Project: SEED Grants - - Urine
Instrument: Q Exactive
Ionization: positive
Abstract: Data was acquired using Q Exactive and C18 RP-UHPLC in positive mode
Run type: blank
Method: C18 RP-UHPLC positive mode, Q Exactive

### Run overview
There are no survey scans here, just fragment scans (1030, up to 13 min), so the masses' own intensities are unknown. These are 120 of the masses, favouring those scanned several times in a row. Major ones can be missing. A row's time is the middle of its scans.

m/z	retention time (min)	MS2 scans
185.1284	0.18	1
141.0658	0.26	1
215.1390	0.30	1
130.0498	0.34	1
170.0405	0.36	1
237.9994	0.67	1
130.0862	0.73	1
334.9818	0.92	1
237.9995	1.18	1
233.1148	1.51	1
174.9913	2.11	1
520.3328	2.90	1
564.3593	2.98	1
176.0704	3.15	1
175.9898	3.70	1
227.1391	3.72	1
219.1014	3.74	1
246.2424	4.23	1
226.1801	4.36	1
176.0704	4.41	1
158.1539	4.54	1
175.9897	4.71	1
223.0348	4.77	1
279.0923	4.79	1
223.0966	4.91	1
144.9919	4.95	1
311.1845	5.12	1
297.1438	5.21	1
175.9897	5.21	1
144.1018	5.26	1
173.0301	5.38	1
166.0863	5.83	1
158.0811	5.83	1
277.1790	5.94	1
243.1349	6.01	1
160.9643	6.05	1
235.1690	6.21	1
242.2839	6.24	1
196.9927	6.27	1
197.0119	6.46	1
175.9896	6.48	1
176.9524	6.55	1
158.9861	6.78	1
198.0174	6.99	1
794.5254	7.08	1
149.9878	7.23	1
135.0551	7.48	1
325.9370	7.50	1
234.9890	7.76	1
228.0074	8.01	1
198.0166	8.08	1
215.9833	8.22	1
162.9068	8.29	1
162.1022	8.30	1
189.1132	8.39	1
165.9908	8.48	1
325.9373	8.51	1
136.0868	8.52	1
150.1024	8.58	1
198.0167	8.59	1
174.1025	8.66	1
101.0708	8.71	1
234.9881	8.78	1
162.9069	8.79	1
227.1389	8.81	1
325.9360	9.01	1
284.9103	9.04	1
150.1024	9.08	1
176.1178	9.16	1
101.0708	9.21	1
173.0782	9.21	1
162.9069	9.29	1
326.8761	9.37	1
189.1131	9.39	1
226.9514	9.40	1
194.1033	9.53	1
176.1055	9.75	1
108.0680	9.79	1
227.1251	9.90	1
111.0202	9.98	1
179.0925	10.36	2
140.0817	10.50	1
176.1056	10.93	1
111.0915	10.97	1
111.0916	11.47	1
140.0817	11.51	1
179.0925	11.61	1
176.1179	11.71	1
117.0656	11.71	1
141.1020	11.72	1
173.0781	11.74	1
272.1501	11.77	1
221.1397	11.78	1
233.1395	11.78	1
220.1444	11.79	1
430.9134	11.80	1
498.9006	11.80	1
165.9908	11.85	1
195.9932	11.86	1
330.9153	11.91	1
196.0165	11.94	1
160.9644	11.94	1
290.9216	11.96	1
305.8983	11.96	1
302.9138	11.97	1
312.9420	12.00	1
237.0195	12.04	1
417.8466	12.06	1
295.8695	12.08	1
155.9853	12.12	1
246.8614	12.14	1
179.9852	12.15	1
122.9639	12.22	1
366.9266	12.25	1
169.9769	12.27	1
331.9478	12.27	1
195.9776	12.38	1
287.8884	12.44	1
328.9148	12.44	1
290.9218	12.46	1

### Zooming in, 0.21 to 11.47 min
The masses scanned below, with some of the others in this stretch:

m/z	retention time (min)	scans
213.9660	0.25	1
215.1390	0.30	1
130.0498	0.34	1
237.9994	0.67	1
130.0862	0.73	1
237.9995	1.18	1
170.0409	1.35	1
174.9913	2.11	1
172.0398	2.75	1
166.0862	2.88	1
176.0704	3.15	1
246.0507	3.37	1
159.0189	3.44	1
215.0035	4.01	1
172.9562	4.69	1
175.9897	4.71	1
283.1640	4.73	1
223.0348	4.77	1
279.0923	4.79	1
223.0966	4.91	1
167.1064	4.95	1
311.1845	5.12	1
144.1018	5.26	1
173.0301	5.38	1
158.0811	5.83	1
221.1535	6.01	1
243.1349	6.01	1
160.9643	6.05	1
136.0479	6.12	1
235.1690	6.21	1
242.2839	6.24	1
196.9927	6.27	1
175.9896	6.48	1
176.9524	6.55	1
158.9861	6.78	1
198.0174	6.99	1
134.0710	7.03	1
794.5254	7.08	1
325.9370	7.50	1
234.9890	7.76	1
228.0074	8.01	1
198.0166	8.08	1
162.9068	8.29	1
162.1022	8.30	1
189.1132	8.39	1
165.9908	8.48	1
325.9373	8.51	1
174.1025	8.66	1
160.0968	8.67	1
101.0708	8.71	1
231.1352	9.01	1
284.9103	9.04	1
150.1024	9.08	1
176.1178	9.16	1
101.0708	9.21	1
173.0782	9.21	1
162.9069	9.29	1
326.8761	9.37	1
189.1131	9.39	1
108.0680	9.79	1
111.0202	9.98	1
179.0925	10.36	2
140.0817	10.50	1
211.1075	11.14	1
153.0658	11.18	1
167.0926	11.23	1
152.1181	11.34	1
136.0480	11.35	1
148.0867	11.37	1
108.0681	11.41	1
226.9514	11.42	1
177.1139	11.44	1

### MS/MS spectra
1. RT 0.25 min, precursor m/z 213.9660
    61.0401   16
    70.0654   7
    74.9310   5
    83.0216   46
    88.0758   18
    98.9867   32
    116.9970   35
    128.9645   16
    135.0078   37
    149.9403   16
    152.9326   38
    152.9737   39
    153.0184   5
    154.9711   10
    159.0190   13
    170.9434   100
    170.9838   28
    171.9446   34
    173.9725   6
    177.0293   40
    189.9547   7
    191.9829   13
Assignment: No confident match or formula.

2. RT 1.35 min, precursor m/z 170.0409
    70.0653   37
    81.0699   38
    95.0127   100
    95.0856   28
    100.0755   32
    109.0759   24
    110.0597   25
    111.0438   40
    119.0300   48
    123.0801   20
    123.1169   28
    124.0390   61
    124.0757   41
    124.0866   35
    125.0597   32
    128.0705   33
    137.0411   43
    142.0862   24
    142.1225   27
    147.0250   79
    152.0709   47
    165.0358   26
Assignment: By mass alone: 125.0597 C7H9O2+, 95.0127 C5H3O2+, 70.0653 C4H8N+. Possible markers: 70.0653 (proline immonium).

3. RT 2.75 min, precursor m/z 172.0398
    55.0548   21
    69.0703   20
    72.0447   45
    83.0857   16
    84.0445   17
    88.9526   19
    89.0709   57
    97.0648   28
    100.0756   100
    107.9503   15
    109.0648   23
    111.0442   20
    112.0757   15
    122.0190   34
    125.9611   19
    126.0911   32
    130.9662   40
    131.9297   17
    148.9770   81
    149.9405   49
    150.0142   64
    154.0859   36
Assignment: By mass alone: 109.0648 C7H9O+, 97.0648 C6H9O+.

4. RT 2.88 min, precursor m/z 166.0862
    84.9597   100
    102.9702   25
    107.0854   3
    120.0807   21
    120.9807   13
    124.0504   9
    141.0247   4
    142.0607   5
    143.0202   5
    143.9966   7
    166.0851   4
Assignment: The ion is C9H12NO2+. Much of the strong signal is not assigned to this ion.

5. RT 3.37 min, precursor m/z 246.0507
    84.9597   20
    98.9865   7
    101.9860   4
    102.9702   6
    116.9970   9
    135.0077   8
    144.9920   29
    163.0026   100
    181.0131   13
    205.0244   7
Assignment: Tentative formulas, best first: C11H8N3O4+, score 0.18.

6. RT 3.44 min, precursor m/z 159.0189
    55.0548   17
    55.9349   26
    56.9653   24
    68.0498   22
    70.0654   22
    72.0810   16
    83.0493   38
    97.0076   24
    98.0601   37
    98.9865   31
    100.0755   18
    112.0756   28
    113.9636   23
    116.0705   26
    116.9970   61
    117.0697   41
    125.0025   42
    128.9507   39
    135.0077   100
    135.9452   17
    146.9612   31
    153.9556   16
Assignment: By mass alone: 83.0493 C5H7O+.

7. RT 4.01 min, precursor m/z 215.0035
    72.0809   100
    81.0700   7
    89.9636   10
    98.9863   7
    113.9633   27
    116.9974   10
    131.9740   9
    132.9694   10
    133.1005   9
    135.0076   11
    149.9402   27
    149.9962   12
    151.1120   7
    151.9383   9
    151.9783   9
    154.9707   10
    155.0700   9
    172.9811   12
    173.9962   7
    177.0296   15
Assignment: Unassigned.

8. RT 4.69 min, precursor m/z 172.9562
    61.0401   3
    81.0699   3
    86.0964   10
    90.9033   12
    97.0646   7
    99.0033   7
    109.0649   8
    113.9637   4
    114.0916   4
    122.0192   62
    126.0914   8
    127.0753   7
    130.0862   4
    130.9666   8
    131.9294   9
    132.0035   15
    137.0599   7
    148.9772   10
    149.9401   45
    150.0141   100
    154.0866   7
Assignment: Unknown.

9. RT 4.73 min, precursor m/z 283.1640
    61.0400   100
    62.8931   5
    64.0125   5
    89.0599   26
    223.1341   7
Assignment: By mass alone: 89.0599 C4H9O2+. Possible markers: 89.0599 (polyethylene glycol unit). Tentative formulas, best first: C14H23N2O4+, score 0.19.

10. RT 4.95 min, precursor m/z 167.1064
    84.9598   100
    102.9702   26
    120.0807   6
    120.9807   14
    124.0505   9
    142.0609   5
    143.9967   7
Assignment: Best ion formula, uncertain: C10H15O2+. Much of the strong signal is not assigned to this ion.

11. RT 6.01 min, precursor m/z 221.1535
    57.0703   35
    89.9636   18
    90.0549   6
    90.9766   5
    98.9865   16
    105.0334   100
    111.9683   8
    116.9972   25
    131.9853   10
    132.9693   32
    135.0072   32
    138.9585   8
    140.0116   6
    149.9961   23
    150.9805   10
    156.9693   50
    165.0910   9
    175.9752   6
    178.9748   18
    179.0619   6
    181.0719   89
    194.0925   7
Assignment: The ion is C14H21O2+. This scan alone may not settle the call. Much of the strong signal is not assigned to this ion.

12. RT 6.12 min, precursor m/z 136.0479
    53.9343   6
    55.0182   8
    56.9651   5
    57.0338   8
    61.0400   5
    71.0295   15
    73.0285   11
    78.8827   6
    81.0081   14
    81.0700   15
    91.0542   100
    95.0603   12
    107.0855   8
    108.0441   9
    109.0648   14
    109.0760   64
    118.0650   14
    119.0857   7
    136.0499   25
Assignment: By mass alone: 81.0700 C6H9+, 73.0285 C3H5O2+, 57.0338 C3H5O+, 55.0182 C3H3O+.

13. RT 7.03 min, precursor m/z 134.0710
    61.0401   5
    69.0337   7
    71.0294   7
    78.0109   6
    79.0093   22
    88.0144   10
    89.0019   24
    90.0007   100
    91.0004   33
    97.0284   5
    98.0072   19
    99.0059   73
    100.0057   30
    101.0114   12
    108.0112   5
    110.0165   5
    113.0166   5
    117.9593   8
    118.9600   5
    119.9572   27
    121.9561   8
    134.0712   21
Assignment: By mass alone: 69.0337 C4H5O+.

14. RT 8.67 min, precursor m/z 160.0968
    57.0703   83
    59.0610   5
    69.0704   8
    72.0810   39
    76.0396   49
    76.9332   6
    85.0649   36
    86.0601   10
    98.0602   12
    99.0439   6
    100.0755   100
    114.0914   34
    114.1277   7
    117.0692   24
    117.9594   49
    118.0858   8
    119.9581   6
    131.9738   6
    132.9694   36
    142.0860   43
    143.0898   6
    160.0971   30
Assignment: Losses from the precursor: H2O to 142.0860, CH2O2 to 114.0914, C2H4O2 to 100.0755, C2H5NO2 to 85.0649. By mass alone: 142.0860 C7H12NO2+, 118.0858 C5H12NO2+, 114.0914 C6H12NO+, 100.0755 C5H10NO+, 99.0439 C5H7O2+, 98.0602 C5H8NO+, 86.0601 C4H8NO+, 85.0649 C5H9O+, 76.0396 C2H6NO2+, 72.0810 C4H10N+, 69.0704 C5H9+, 57.0703 C4H9+.

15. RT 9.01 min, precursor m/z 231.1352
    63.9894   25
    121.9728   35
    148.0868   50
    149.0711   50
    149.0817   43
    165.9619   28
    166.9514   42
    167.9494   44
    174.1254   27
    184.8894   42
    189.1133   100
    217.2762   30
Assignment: Best ion formula, uncertain: C11H15N6+. Another ion of the same compound would help confirm this.

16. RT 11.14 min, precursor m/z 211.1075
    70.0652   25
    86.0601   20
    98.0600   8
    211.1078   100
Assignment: Likely formula C10H14N2O3 ([M+H]+, ion C10H15N2O3+). Confidence 0.90.
Peaks:
211.1078 C10H15N2O3+ (precursor)
98.0600 C5H8NO+ (loss of C5H7NO2)
86.0601 C4H8NO+ (loss of C6H7NO2)
70.0652 C4H8N+ (loss of C6H7NO3)
Structure candidates for C10H14N2O3 [M+H]+, most likely first:
0.35 Cyclic-Pro-hyp, O=C1C2CC(O)CN2C(=O)C2CCCN12
0.04 2-[[(2S)-pyrrolidine-2-carbonyl]amino]pent-4-ynoic acid, C#CCC(NC(=O)C1CCCN1)C(=O)O
0.61 not listed

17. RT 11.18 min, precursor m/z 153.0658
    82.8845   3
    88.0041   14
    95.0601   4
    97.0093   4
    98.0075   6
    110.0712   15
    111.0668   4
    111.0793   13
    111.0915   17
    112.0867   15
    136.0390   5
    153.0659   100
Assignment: The ion is C7H9N2O2+. This scan alone may not settle the call.

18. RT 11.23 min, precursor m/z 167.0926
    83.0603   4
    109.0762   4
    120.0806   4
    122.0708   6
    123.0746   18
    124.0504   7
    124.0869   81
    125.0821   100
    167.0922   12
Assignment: Likely formula C7H10N4O ([M+H]+, ion C7H11N4O+). Confidence 0.89.
Peaks:
167.0922 C7H11N4O+ (precursor)
125.0821 C5H9N4+ (loss of C2H2O)
124.0869 C6H10N3+ (loss of HNCO)
124.0504 C5H6N3O+ (loss of C2H5N)
122.0708 C6H8N3+ (loss of CH3NO)
109.0762 C6H9N2+ (loss of CH2N2O)
83.0603 C4H7N2+ (loss of C3H4N2O)
Structure candidates for C7H10N4O [M+H]+, most likely first:
0.29 N-(2-amino-6-methylpyrimidin-4-yl)acetamide, CC(=O)Nc1cc(C)nc(N)n1
0.05 CC(=O)Nc1nc(C)nc(C)n1 (in silico)
0.66 not listed

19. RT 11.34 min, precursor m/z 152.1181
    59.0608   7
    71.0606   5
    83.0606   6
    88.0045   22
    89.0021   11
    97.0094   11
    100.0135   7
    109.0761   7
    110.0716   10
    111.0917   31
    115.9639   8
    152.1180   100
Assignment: Best ion formula, uncertain: C8H14N3+. Confidence 0.83.
Peaks:
152.1180 C8H14N3+ (precursor)
111.0917 C6H11N2+ (loss of C2H3N)
110.0716 C5H8N3+ (loss of C3H6)
109.0761 C6H9N2+ (loss of C2H5N)
83.0606 C4H7N2+ (loss of C4H7N)
71.0606 C3H7N2+ (loss of C5H7N)
59.0608 C2H7N2+ (loss of C6H7N)

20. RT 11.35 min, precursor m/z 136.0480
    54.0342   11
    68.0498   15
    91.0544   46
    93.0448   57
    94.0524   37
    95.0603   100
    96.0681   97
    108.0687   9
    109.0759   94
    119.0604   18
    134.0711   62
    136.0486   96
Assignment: By mass alone: 68.0498 C4H6N+, 54.0342 C3H4N+.

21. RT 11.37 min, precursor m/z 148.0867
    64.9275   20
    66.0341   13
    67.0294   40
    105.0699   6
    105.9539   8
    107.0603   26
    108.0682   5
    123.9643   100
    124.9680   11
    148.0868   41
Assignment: Best ion formula, uncertain: C8H10N3+. Much of the strong signal is not assigned to this ion.

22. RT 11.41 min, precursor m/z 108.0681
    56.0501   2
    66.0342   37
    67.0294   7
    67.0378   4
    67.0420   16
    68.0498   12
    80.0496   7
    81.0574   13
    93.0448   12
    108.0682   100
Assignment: Losses from the precursor: HCN to 81.0574. By mass alone: 93.0448 C5H5N2+, 80.0496 C5H6N+, 68.0498 C4H6N+, 67.0294 C3H3N2+, 66.0342 C4H4N+.

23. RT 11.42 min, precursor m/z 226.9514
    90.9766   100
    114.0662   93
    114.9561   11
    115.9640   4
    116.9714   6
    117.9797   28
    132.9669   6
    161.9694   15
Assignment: Reads as salt cluster ion. Confidence 0.80.

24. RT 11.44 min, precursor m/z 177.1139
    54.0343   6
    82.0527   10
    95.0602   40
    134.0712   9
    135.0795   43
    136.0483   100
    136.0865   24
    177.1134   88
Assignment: Best ion formula, uncertain: C9H13N4+. Confidence 0.64.
Peaks:
177.1134 C9H13N4+ (precursor)
136.0865 C7H10N3+ (loss of C2H3N)
135.0795 C7H9N3+•
134.0712 C7H8N3+ (loss of C2H5N)
95.0602 C5H7N2+ (loss of C4H6N2)
54.0343 C3H4N+ (loss of C6H9N3)

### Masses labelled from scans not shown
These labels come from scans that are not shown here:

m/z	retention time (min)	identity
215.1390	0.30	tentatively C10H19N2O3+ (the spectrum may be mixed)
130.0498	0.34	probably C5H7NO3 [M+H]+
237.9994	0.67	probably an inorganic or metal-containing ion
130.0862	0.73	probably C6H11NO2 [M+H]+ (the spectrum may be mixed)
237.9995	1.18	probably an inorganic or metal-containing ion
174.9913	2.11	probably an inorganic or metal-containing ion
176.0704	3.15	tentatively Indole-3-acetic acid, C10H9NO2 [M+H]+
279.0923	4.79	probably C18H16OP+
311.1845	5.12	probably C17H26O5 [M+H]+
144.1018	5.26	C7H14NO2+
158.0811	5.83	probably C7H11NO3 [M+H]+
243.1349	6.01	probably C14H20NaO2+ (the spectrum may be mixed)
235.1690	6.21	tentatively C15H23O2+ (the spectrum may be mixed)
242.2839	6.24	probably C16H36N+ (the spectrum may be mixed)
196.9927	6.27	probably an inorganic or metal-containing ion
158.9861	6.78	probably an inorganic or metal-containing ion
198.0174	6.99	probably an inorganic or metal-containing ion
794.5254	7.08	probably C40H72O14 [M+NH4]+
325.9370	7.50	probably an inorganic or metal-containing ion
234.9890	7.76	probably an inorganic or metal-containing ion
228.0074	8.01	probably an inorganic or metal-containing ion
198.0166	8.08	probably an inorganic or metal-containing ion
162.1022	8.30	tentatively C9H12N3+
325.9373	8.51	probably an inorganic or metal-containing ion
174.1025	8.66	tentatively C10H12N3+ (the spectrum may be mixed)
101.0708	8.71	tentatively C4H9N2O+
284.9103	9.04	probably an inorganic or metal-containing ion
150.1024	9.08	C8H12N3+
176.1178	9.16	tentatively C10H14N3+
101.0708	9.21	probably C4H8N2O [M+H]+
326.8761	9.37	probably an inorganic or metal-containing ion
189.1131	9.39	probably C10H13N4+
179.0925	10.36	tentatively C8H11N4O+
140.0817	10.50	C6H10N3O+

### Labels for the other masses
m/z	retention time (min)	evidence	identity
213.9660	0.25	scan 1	unknown
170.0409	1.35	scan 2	unknown
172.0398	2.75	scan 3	unknown
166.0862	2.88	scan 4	probably C9H12NO2+ (the spectrum may be mixed)
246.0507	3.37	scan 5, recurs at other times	unknown (perhaps background, or a peak's tail)
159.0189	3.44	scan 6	unknown
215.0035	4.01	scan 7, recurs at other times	unknown (perhaps background, or a peak's tail)
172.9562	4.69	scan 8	unknown
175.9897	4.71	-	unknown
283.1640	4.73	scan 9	unknown
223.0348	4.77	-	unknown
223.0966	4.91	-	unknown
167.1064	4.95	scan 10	tentatively C10H15O2+ (the spectrum may be mixed)
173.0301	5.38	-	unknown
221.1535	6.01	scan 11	probably C14H21O2+ (the spectrum may be mixed)
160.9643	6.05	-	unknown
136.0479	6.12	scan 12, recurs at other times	unknown (perhaps background, or a peak's tail)
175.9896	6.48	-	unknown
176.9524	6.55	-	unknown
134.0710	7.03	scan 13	unknown
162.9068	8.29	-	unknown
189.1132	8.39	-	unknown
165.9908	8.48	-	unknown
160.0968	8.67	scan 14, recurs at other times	unknown (perhaps background, or a peak's tail)
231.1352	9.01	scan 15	tentatively C11H15N6+
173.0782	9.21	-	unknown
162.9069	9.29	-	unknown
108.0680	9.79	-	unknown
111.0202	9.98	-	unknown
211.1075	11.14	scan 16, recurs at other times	probably C10H14N2O3 [M+H]+ (perhaps background, or a peak's tail)
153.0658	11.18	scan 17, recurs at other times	probably C7H9N2O2+ (perhaps background, or a peak's tail)
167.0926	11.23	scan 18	probably C7H10N4O [M+H]+
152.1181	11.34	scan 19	tentatively C8H14N3+
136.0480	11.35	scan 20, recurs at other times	unknown (perhaps background, or a peak's tail)
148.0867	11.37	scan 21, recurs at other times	tentatively C8H10N3+ (the spectrum may be mixed) (perhaps background, or a peak's tail)
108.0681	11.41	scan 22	unknown
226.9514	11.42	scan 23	probably a salt cluster ion
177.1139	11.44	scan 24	tentatively C9H13N4+